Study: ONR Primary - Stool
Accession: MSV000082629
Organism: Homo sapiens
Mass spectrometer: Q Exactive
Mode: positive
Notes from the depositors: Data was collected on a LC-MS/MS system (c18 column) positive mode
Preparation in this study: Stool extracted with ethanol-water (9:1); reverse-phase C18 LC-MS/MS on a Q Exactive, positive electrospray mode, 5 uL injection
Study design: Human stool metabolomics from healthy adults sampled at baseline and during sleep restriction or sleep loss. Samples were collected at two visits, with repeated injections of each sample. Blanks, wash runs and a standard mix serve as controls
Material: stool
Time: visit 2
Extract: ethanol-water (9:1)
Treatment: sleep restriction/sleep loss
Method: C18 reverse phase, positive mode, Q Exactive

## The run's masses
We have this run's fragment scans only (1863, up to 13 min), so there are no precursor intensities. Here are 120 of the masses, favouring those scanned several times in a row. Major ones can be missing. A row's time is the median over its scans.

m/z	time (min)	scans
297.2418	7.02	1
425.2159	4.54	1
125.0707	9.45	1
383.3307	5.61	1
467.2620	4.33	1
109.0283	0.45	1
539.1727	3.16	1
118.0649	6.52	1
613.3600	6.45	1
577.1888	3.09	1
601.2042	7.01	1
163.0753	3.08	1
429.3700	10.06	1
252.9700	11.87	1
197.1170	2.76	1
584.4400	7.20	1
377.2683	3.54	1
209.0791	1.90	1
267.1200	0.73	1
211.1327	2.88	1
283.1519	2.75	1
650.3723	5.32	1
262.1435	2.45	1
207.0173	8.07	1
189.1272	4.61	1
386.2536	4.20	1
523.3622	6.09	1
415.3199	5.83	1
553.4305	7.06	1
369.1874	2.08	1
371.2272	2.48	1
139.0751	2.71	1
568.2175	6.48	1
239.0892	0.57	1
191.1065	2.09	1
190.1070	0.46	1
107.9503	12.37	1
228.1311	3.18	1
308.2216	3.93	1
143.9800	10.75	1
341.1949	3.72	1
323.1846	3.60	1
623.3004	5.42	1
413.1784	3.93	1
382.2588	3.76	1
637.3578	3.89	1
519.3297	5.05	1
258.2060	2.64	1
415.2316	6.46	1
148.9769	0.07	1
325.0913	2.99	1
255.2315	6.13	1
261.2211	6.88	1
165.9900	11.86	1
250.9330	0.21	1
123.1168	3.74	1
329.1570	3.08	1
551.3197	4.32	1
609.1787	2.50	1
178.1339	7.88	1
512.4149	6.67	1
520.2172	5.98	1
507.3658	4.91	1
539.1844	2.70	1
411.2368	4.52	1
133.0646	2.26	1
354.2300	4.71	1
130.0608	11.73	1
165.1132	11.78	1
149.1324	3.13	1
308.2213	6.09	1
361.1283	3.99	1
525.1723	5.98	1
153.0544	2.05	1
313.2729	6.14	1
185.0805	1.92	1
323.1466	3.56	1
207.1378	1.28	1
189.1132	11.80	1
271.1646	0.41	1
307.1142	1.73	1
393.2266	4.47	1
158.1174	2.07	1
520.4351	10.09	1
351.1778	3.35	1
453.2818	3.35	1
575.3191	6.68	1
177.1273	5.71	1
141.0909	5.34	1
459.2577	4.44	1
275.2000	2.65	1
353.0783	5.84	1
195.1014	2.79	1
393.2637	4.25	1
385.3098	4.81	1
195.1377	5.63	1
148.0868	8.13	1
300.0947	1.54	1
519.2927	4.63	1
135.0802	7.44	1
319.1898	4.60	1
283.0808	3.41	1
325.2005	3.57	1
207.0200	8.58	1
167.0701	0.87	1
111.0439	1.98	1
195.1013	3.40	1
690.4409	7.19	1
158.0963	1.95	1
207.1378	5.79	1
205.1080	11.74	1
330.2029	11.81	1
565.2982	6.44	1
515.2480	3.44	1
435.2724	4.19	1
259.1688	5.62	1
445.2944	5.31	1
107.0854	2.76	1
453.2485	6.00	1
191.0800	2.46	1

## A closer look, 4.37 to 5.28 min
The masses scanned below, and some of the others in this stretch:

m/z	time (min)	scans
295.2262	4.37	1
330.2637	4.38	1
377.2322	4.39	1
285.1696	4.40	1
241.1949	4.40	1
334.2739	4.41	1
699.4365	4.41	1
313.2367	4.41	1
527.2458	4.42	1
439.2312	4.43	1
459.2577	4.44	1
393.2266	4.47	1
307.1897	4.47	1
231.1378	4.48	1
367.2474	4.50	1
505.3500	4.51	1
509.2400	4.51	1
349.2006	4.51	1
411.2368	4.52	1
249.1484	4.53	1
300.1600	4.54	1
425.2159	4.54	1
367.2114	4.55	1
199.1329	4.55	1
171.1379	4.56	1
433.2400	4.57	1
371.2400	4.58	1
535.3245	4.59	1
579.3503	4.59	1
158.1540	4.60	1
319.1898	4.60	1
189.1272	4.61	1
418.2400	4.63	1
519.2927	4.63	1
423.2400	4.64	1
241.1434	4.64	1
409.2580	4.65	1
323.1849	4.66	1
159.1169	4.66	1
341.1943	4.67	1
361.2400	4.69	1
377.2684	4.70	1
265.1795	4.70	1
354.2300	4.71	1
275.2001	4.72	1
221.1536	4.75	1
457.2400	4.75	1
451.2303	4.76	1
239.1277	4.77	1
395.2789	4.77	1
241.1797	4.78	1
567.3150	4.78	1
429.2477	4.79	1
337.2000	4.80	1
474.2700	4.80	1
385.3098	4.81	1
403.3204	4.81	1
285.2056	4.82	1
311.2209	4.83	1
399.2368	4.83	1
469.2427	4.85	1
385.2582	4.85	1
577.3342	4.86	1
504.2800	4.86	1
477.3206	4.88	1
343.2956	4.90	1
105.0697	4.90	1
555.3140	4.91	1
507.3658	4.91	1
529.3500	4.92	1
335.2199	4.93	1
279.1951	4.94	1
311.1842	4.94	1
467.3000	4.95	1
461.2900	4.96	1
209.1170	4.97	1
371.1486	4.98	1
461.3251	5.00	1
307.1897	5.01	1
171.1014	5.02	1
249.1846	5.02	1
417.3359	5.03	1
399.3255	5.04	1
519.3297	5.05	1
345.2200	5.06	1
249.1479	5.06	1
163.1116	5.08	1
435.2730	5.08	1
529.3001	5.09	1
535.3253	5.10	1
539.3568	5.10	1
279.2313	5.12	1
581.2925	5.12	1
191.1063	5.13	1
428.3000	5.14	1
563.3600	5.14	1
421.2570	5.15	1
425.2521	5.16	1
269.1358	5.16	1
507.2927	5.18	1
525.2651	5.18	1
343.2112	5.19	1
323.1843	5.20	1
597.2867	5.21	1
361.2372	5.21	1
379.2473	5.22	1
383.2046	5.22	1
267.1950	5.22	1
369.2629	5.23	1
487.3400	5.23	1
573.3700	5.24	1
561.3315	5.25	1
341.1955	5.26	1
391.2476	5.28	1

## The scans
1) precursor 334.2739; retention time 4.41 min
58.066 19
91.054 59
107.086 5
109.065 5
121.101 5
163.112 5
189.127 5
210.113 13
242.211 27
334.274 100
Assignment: Tentative composition C21H36NO2+. This scan alone may not settle the call.
Peak assignments:
334.274 = precursor
242.211 = C14H28NO2+ (C7H8 lost)
189.127 = C13H17O+ (C8H19NO lost)
163.112 = C11H15O+ (C10H21NO lost)
109.065 = C7H9O+
107.086 = C8H11+
91.054 = C7H7+
58.066 = C3H8N+
Candidates for C21H36NO2 [M]+, with the chance of each:
13% C[N+](C)(CCCCCCCCCCCC(=O)O)Cc1ccccc1 (in silico)
87% something else

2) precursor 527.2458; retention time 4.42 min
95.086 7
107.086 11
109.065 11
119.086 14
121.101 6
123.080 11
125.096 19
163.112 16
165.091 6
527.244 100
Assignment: Tentative composition C24H40NaO11+. This ion alone may not settle the call.
Peak assignments:
527.244 = precursor
165.091 = C10H13O2+
163.112 = C11H15O+
119.086 = C9H11+
109.065 = C7H9O+
107.086 = C8H11+
95.086 = C7H11+

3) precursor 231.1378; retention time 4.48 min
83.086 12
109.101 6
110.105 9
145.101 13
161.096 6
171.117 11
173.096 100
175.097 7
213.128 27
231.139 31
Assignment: Composition C15H19O2+; not identified further.
Peak assignments:
231.139 = precursor
213.128 = C15H17O+ (H2O lost)
173.096 = C12H13O+ (C3H6O lost)
171.117 = C13H15+ (C2H4O2 lost)
161.096 = C11H13O+ (C4H6O lost)
145.101 = C11H13+ (C4H6O2 lost)
109.101 = C8H13+ (C7H6O2 lost)
83.086 = C6H11+ (C9H8O2 lost)

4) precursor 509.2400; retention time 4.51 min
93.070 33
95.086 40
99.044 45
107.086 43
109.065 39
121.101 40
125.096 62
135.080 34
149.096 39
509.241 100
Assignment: Tentative composition C27H33N4O6+. This ion alone may not settle the call.
Peak assignments:
509.241 = precursor
149.096 = C10H13O+
109.065 = C7H9O+
107.086 = C8H11+
99.044 = C5H7O2+
95.086 = C7H11+
93.070 = C7H9+

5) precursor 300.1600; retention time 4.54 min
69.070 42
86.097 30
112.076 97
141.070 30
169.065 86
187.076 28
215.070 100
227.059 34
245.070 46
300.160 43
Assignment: Likely formula C18H21NO3 ([M+H]+, ion C18H22NO3+).
Peak assignments:
300.160 = precursor
215.070 = C13H11O3+ (C5H11N lost)
187.076 = C12H11O2+ (C6H11NO lost)
169.065 = C12H9O+ (C6H13NO2 lost)
141.070 = C11H9+ (C7H13NO3 lost)
112.076 = C6H10NO+ (C12H12O2 lost)
86.097 = C5H12N+
69.070 = C5H9+
Candidates for C18H21NO3 [M+H]+, with the chance of each:
45% O=C(C=CC=CC=Cc1ccc(O)c(O)c1)N1CCCCC1
9% O=C(CC=CC=Cc1ccc2c(c1)OCO2)N1CCCCC1
46% something else

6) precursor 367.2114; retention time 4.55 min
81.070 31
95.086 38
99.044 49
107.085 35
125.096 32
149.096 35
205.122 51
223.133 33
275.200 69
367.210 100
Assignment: Composition C20H31O6+; not identified further. This ion alone may not settle the call.
Peak assignments:
367.210 = precursor
275.200 = C18H27O2+ (C2H4O4 lost)
223.133 = C13H19O3+ (C7H12O3 lost)
205.122 = C13H17O2+ (C7H14O4 lost)
149.096 = C10H13O+
107.085 = C8H11+
99.044 = C5H7O2+
95.086 = C7H11+
81.070 = C6H9+

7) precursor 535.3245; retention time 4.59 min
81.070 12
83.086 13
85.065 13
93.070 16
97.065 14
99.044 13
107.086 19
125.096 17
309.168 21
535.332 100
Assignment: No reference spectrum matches. No formula scored well. By mass alone: 107.086 C8H11+, 99.044 C5H7O2+, 97.065 C6H9O+, 93.070 C7H9+, 85.065 C5H9O+, 83.086 C6H11+, 81.070 C6H9+.

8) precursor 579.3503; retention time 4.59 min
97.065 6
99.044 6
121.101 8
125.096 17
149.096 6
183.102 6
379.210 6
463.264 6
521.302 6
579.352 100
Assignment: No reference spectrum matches. No formula scored well. By mass alone: 149.096 C10H13O+, 99.044 C5H7O2+, 97.065 C6H9O+.

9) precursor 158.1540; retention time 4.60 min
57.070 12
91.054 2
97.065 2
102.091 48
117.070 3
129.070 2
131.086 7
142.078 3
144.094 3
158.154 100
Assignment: Tentative composition C9H20NO+. The call may need more than this one scan.
Peak assignments:
158.154 = precursor
102.091 = C5H12NO+ (C4H8 lost)
57.070 = C4H9+ (C5H11NO lost)

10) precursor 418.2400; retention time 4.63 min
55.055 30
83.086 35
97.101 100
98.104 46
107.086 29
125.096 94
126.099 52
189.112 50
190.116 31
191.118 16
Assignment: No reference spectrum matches. No formula scored well. By mass alone: 107.086 C8H11+, 97.101 C7H13+, 83.086 C6H11+, 55.055 C4H7+.

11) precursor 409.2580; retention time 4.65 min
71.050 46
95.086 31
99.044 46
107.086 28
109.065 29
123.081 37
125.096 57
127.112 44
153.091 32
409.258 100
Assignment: Composition C23H37O6+; not identified further. This ion alone may not settle the call.
Peak assignments:
409.258 = precursor
153.091 = C9H13O2+
127.112 = C8H15O+
109.065 = C7H9O+
107.086 = C8H11+
99.044 = C5H7O2+
95.086 = C7H11+
71.050 = C4H7O+

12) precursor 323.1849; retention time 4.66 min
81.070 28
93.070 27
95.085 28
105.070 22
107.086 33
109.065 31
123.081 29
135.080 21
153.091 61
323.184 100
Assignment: Tentative composition C18H27O5+.
Peak assignments:
323.184 = precursor
153.091 = C9H13O2+ (C9H14O3 lost)
109.065 = C7H9O+
107.086 = C8H11+
105.070 = C8H9+
95.085 = C7H11+
93.070 = C7H9+
81.070 = C6H9+

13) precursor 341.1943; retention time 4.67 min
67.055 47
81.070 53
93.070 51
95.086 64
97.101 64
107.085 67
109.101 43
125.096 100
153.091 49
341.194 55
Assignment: Composition C18H29O6+; not identified further.
Peak assignments:
341.194 = precursor
153.091 = C9H13O2+ (C9H16O4 lost)
109.101 = C8H13+
107.085 = C8H11+
97.101 = C7H13+
95.086 = C7H11+
93.070 = C7H9+
81.070 = C6H9+
67.055 = C5H7+

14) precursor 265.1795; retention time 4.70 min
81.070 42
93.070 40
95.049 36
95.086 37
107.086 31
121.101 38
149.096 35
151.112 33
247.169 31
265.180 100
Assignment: Composition C16H25O3+; not identified further. This scan alone may not settle the call.
Peak assignments:
265.180 = precursor
247.169 = C16H23O2+ (H2O lost)
151.112 = C10H15O+ (C6H10O2 lost)
149.096 = C10H13O+ (C6H12O2 lost)
107.086 = C8H11+ (C8H14O3 lost)
95.086 = C7H11+ (C9H14O3 lost)
95.049 = C6H7O+ (C10H18O2 lost)
93.070 = C7H9+ (C9H16O3 lost)
81.070 = C6H9+ (C10H16O3 lost)

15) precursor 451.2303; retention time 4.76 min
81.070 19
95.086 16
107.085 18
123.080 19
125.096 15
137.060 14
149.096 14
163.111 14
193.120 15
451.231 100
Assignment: Composition C22H36NaO8+; not identified further. This ion alone may not settle the call.
Peak assignments:
451.231 = precursor
193.120 = C10H18NaO2+
163.111 = C11H15O+
149.096 = C10H13O+
137.060 = C8H9O2+
107.085 = C8H11+
95.086 = C7H11+
81.070 = C6H9+

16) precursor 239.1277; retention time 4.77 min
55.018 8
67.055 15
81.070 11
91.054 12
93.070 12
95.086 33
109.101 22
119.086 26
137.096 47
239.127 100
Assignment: Composition C13H19O4+; not identified further.
Peak assignments:
239.127 = precursor
137.096 = C9H13O+ (C4H6O3 lost)
119.086 = C9H11+ (C4H8O4 lost)
109.101 = C8H13+ (C5H6O4 lost)
95.086 = C7H11+ (C6H8O4 lost)
93.070 = C7H9+ (C6H10O4 lost)
91.054 = C7H7+ (C6H12O4 lost)
81.070 = C6H9+ (C7H10O4 lost)
67.055 = C5H7+ (C8H12O4 lost)
55.018 = C3H3O+ (C10H16O3 lost)

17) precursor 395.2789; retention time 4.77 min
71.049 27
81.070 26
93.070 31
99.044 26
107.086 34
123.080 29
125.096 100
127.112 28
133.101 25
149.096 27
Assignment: Composition C23H39O5+; not identified further.
Peak assignments:
149.096 = C10H13O+
127.112 = C8H15O+
107.086 = C8H11+
99.044 = C5H7O2+
93.070 = C7H9+
81.070 = C6H9+
71.049 = C4H7O+

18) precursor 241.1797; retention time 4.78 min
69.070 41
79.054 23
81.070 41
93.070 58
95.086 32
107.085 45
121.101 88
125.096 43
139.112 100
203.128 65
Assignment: Composition C14H25O3+; not identified further.
Peak assignments:
139.112 = C9H15O+ (C5H10O2 lost)
107.085 = C8H11+ (C6H14O3 lost)
95.086 = C7H11+ (C7H14O3 lost)
93.070 = C7H9+ (C7H16O3 lost)
81.070 = C6H9+ (C8H16O3 lost)
79.054 = C6H7+ (C8H18O3 lost)
69.070 = C5H9+ (C9H16O3 lost)

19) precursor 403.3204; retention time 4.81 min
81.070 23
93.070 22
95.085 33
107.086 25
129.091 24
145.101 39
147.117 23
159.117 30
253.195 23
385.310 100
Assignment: Composition C26H43O3+; not identified further.
Peak assignments:
385.310 = C26H41O2+ (H2O lost)
159.117 = C12H15+
147.117 = C11H15+
145.101 = C11H13+
129.091 = C7H13O2+
107.086 = C8H11+
95.085 = C7H11+
93.070 = C7H9+
81.070 = C6H9+

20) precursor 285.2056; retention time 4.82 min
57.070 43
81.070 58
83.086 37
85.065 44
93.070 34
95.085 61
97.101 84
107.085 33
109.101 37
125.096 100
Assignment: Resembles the [M+H]+ spectrum of FA 18:1;O2 (m/z 315.2530); the precursor differs by -C2H6. (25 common, 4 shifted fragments) That gives C16H28O4 ([M+H]+). The scaffold is a hypothesis.
Peak assignments:
109.101 = C8H13+ (C8H16O4 lost)
107.085 = C8H11+ (C8H18O4 lost)
97.101 = C7H13+ (C9H16O4 lost)
95.085 = C7H11+ (C9H18O4 lost)
93.070 = C7H9+ (C9H20O4 lost)
85.065 = C5H9O+
83.086 = C6H11+
81.070 = C6H9+
57.070 = C4H9+

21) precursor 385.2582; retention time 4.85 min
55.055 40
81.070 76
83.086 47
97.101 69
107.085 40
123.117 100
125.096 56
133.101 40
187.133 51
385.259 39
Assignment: Tentative composition C21H37O6+.
Peak assignments:
385.259 = precursor
187.133 = C10H19O3+ (C11H18O3 lost)
123.117 = C9H15+
107.085 = C8H11+
97.101 = C7H13+
83.086 = C6H11+
81.070 = C6H9+
55.055 = C4H7+

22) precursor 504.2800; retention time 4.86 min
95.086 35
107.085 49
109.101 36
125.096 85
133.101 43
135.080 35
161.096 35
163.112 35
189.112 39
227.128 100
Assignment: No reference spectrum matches. Candidate ion formulas, none certain: C24H42NO10+, score 0.84. If right, neutral C24H38O10, [M+NH4]+. Assuming C24H42NO10+: assigned ions: 227.128 C12H19O4+, 189.112 C9H17O4+, 163.112 C11H15O+, 161.096 C11H13O+, 109.101 C8H13+, 107.085 C8H11+, 95.086 C7H11+.

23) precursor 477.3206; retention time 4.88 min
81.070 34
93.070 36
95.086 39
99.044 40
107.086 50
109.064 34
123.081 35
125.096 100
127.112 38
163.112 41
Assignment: Composition C28H45O6+; not identified further.
Peak assignments:
163.112 = C11H15O+
127.112 = C8H15O+
109.064 = C7H9O+
107.086 = C8H11+
99.044 = C5H7O2+
95.086 = C7H11+
93.070 = C7H9+
81.070 = C6H9+

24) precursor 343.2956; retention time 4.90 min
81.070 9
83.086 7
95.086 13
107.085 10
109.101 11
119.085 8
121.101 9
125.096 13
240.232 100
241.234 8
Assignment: Composition C19H39N2O3+; not identified further.
Peak assignments:
240.232 = C15H30NO+ (C4H9NO2 lost)
119.085 = C9H11+
109.101 = C8H13+
107.085 = C8H11+
95.086 = C7H11+
83.086 = C6H11+
81.070 = C6H9+

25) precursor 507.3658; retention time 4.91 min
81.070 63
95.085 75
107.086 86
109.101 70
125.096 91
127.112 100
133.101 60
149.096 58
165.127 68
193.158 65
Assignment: Likely formula C30H50O6 ([M+H]+, ion C30H51O6+).
Peak assignments:
193.158 = C13H21O+
165.127 = C11H17O+
149.096 = C10H13O+
127.112 = C8H15O+
109.101 = C8H13+
107.086 = C8H11+
95.085 = C7H11+
81.070 = C6H9+
Candidates for C30H50O6 [M+H]+, with the chance of each:
7% C=C(C)C1CCC(C)(C2CCC3(C)OC(C(=C)CCC(O)C4(C)CCC(C(C)(C)O)O4)CCC3O2)O1
4% C=C(C)C1CCC(C)(C2CCC3(C)OC(C(C)=CCC4OC(C(C)(C)O)CCC4(C)O)CCC3O2)O1
89% something else

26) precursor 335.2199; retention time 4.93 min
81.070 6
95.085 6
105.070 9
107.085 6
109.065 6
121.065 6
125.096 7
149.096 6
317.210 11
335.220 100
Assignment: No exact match. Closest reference: FA 18:2;O3 ([M+H-2H2O]+ 293.2111), shifted by +42.0106 (+C2H2O). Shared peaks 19, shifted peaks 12. Ion formula C20H31O4+. The scaffold is a hypothesis.
Peak assignments:
335.220 = precursor
317.210 = C20H29O3+ (H2O lost)
149.096 = C10H13O+ (C10H18O3 lost)
121.065 = C8H9O+
109.065 = C7H9O+
107.085 = C8H11+
105.070 = C8H9+
95.085 = C7H11+
81.070 = C6H9+

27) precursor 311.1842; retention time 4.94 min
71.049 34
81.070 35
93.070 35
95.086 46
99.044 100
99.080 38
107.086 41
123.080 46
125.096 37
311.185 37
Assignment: Composition C17H27O5+; not identified further.
Peak assignments:
311.185 = precursor
107.086 = C8H11+
99.080 = C6H11O+
99.044 = C5H7O2+
95.086 = C7H11+
93.070 = C7H9+
81.070 = C6H9+
71.049 = C4H7O+

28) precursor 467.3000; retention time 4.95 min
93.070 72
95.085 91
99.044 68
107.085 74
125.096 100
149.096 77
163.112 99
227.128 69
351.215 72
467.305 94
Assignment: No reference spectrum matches. Candidate ion formulas, none certain: C26H43O7+, score 0.88. Assuming C26H43O7+: assigned ions: 227.128 C12H19O4+, 163.112 C11H15O+, 149.096 C10H13O+, 107.085 C8H11+, 99.044 C5H7O2+, 95.085 C7H11+, 93.070 C7H9+.

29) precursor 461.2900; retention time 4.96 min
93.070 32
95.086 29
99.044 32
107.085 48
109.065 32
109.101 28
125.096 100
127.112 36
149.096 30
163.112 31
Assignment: Composition C27H41O6+; not identified further.
Peak assignments:
163.112 = C11H15O+
149.096 = C10H13O+
127.112 = C8H15O+
109.101 = C8H13+
109.065 = C7H9O+
107.085 = C8H11+
99.044 = C5H7O2+
95.086 = C7H11+
93.070 = C7H9+

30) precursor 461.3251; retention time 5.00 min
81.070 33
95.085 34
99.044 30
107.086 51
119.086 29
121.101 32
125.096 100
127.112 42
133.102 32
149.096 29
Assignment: Composition C28H45O5+; not identified further.
Peak assignments:
149.096 = C10H13O+
127.112 = C8H15O+
119.086 = C9H11+
107.086 = C8H11+
99.044 = C5H7O2+
95.085 = C7H11+
81.070 = C6H9+

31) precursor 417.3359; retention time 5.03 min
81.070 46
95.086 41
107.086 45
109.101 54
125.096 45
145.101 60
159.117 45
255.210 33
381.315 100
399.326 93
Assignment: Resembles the [M+H]+ spectrum of a known compound (CC(C)CCCC(C)C1CCC2C3CC4OC45CC(O)CCC5(C)C3CCC12C, m/z 403.3571); the precursor differs by +O -H2. 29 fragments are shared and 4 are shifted. That gives C27H44O3 ([M+H]+). Suggests CH2 oxidized to a carbonyl. The link is tentative.
Peak assignments:
399.326 = C27H43O2+ (H2O lost)
381.315 = C27H41O+ (2 H2O lost)
255.210 = C19H27+ (C8H18O3 lost)
159.117 = C12H15+
145.101 = C11H13+
109.101 = C8H13+
107.086 = C8H11+
95.086 = C7H11+
81.070 = C6H9+

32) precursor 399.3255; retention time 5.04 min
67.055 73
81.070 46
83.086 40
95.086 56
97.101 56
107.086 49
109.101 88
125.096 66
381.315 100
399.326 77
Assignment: Comes out with scan 31, and together they fit one molecule, C27H44O3, as [M+H]+ there and [M+H-H2O]+ here. That would make the ion C27H43O2+.
Peak assignments:
399.326 = precursor
381.315 = C27H41O+ (H2O lost)
109.101 = C8H13+
107.086 = C8H11+
97.101 = C7H13+
95.086 = C7H11+
83.086 = C6H11+
81.070 = C6H9+
67.055 = C5H7+

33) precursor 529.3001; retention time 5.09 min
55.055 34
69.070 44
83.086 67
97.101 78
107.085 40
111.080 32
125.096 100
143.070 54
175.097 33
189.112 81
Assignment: Tentative composition C27H45O10+. This ion alone may not settle the call.
Peak assignments:
189.112 = C9H17O4+
175.097 = C8H15O4+
143.070 = C7H11O3+
111.080 = C7H11O+
107.085 = C8H11+
97.101 = C7H13+
83.086 = C6H11+
69.070 = C5H9+
55.055 = C4H7+

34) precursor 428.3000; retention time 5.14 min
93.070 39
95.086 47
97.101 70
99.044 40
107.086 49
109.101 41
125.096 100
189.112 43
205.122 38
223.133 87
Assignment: Tentative composition C23H42NO6+.
Peak assignments:
223.133 = C13H19O3+
205.122 = C13H17O2+
189.112 = C9H17O4+
109.101 = C8H13+
107.086 = C8H11+
99.044 = C5H7O2+
97.101 = C7H13+
95.086 = C7H11+
93.070 = C7H9+

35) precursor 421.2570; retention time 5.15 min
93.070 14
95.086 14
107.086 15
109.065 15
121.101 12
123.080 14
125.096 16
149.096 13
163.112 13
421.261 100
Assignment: Precursor ion composition C24H37O6+; no structure assigned.
Peak assignments:
421.261 = precursor
163.112 = C11H15O+
149.096 = C10H13O+
109.065 = C7H9O+
107.086 = C8H11+
95.086 = C7H11+
93.070 = C7H9+

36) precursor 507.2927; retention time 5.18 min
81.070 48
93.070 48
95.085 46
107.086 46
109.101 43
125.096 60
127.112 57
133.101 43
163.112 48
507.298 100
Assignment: Tentative composition C28H43O8+. The call may need more than this one scan.
Peak assignments:
507.298 = precursor
163.112 = C11H15O+
127.112 = C8H15O+
109.101 = C8H13+
107.086 = C8H11+
95.085 = C7H11+
93.070 = C7H9+
81.070 = C6H9+

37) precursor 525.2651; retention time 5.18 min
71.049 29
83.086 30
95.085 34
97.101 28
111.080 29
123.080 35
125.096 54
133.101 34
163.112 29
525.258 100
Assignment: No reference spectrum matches. No formula scored well. By mass alone: 163.112 C11H15O+, 111.080 C7H11O+, 97.101 C7H13+, 95.085 C7H11+, 83.086 C6H11+, 71.049 C4H7O+.

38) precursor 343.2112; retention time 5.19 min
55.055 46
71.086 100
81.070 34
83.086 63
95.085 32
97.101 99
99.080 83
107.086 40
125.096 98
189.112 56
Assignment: Composition C18H31O6+; not identified further. This ion alone may not settle the call.
Peak assignments:
189.112 = C9H17O4+ (C9H14O2 lost)
107.086 = C8H11+
99.080 = C6H11O+
97.101 = C7H13+
95.085 = C7H11+
83.086 = C6H11+
81.070 = C6H9+
71.086 = C5H11+
55.055 = C4H7+

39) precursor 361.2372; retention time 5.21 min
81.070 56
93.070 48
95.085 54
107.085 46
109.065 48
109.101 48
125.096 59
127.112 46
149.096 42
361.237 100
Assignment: Composition C22H33O4+; not identified further.
Peak assignments:
361.237 = precursor
149.096 = C10H13O+
127.112 = C8H15O+
109.101 = C8H13+
109.065 = C7H9O+
107.085 = C8H11+
95.085 = C7H11+
93.070 = C7H9+
81.070 = C6H9+

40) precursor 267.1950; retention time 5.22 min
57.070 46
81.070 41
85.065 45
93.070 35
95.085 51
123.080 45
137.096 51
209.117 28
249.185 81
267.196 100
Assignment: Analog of FA 18:3;O; mass difference -28.0313, -C2H4. (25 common, 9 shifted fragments) Likely C16H26O3, observed as [M+H]+. The scaffold is a hypothesis.
Peak assignments:
267.196 = precursor
249.185 = C16H25O2+ (H2O lost)
137.096 = C9H13O+ (C7H14O2 lost)
95.085 = C7H11+ (C9H16O3 lost)
93.070 = C7H9+ (C9H18O3 lost)
85.065 = C5H9O+ (C11H18O2 lost)
81.070 = C6H9+ (C10H18O3 lost)
57.070 = C4H9+

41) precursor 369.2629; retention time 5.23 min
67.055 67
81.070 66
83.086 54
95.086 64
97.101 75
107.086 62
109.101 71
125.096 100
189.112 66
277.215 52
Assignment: Composition C21H37O5+; not identified further.
Peak assignments:
189.112 = C9H17O4+ (C12H20O lost)
109.101 = C8H13+
107.086 = C8H11+
97.101 = C7H13+
95.086 = C7H11+
83.086 = C6H11+
81.070 = C6H9+
67.055 = C5H7+

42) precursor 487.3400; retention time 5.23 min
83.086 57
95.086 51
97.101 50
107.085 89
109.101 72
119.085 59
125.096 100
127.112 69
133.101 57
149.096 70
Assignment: Composition C30H47O5+; not identified further.
Peak assignments:
149.096 = C10H13O+
127.112 = C8H15O+
119.085 = C9H11+
109.101 = C8H13+
107.085 = C8H11+
97.101 = C7H13+
95.086 = C7H11+
83.086 = C6H11+

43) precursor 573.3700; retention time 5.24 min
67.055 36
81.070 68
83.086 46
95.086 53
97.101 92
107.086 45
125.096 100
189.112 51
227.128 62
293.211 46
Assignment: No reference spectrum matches. Candidate ion formulas, none certain: C34H54O5P+, score 0.26. By mass alone: 107.086 C8H11+, 97.101 C7H13+, 95.086 C7H11+, 83.086 C6H11+, 81.070 C6H9+, 67.055 C5H7+.

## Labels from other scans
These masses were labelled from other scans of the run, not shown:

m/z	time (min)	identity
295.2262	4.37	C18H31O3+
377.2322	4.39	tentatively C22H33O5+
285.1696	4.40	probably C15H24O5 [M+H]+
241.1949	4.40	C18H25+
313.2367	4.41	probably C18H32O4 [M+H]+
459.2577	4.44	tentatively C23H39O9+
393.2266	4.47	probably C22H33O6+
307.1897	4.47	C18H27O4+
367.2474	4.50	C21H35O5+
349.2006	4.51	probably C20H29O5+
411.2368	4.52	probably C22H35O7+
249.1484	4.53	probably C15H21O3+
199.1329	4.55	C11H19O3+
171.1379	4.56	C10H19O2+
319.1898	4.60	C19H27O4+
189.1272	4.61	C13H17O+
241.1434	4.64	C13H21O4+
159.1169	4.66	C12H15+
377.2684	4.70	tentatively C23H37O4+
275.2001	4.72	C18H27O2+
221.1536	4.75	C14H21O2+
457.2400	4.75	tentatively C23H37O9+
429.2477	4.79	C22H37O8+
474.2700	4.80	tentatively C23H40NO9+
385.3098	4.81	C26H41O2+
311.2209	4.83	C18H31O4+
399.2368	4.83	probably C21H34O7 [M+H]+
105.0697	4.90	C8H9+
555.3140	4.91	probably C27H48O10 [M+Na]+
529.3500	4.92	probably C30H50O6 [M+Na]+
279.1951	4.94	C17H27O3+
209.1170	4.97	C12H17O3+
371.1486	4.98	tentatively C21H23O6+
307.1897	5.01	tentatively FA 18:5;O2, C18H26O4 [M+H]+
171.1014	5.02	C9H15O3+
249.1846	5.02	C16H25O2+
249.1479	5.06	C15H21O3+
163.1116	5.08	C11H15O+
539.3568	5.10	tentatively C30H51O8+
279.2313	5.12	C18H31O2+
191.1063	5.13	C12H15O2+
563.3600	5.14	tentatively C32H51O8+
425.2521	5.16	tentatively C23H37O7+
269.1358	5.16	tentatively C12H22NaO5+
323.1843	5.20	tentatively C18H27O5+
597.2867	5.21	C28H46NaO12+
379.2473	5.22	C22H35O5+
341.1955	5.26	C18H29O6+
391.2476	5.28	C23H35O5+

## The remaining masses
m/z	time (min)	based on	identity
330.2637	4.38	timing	probably [M+NH4]+ of the molecule that gives 313.2367 (C18H32O4)
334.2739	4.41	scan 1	tentatively C21H36NO2+
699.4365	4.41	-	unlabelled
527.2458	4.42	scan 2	tentatively C24H40NaO11+
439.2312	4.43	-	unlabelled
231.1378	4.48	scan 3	C15H19O2+
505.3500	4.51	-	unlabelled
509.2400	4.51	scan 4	tentatively C27H33N4O6+
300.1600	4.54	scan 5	probably C18H21NO3 [M+H]+
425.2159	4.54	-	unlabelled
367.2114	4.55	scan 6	probably C20H31O6+
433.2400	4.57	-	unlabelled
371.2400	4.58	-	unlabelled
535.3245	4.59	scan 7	unlabelled
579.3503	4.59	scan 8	unlabelled
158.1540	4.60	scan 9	tentatively C9H20NO+
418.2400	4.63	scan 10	unlabelled
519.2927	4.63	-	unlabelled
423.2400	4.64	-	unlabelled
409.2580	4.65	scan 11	probably C23H37O6+
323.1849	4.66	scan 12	tentatively C18H27O5+
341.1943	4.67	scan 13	C18H29O6+
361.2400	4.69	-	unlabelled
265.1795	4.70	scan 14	probably C16H25O3+
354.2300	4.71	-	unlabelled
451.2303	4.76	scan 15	probably C22H36NaO8+
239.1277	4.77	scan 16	C13H19O4+
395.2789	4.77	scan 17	C23H39O5+
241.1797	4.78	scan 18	C14H25O3+
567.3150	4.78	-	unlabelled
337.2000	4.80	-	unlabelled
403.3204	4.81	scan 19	C26H43O3+
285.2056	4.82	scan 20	probably C16H28O4 [M+H]+
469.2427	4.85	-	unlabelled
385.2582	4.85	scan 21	tentatively C21H37O6+
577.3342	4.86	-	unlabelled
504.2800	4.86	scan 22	unlabelled
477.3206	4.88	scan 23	C28H45O6+
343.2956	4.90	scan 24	C19H39N2O3+
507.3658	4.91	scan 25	probably C30H50O6 [M+H]+
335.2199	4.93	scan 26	C20H31O4+
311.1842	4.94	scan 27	C17H27O5+
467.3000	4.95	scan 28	unlabelled
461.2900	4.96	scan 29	C27H41O6+
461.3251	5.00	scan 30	C28H45O5+
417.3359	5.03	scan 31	probably C27H44O3 [M+H]+
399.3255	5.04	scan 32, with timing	probably [M+H-H2O]+ of the molecule that gives 417.3359 (C27H44O3)
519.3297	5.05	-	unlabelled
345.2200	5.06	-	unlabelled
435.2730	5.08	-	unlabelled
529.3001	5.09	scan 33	tentatively C27H45O10+
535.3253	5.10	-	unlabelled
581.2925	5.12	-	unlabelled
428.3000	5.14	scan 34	tentatively C23H42NO6+
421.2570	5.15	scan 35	C24H37O6+
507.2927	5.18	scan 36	tentatively C28H43O8+
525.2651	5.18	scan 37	unlabelled
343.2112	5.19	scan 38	probably C18H31O6+
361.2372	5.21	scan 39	C22H33O4+
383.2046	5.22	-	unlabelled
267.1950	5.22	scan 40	probably C16H26O3 [M+H]+
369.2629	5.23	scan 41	C21H37O5+
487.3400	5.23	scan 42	C30H47O5+
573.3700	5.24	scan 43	unlabelled
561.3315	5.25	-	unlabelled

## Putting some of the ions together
- At 4.41 min, 2 masses probably come from one molecule, C18H32O4: 313.2367 [M+H]+ and 330.2637 [M+NH4]+.
- At 5.03 min, 2 masses probably come from one molecule, C27H44O3: 417.3359 [M+H]+ and 399.3255 [M+H-H2O]+.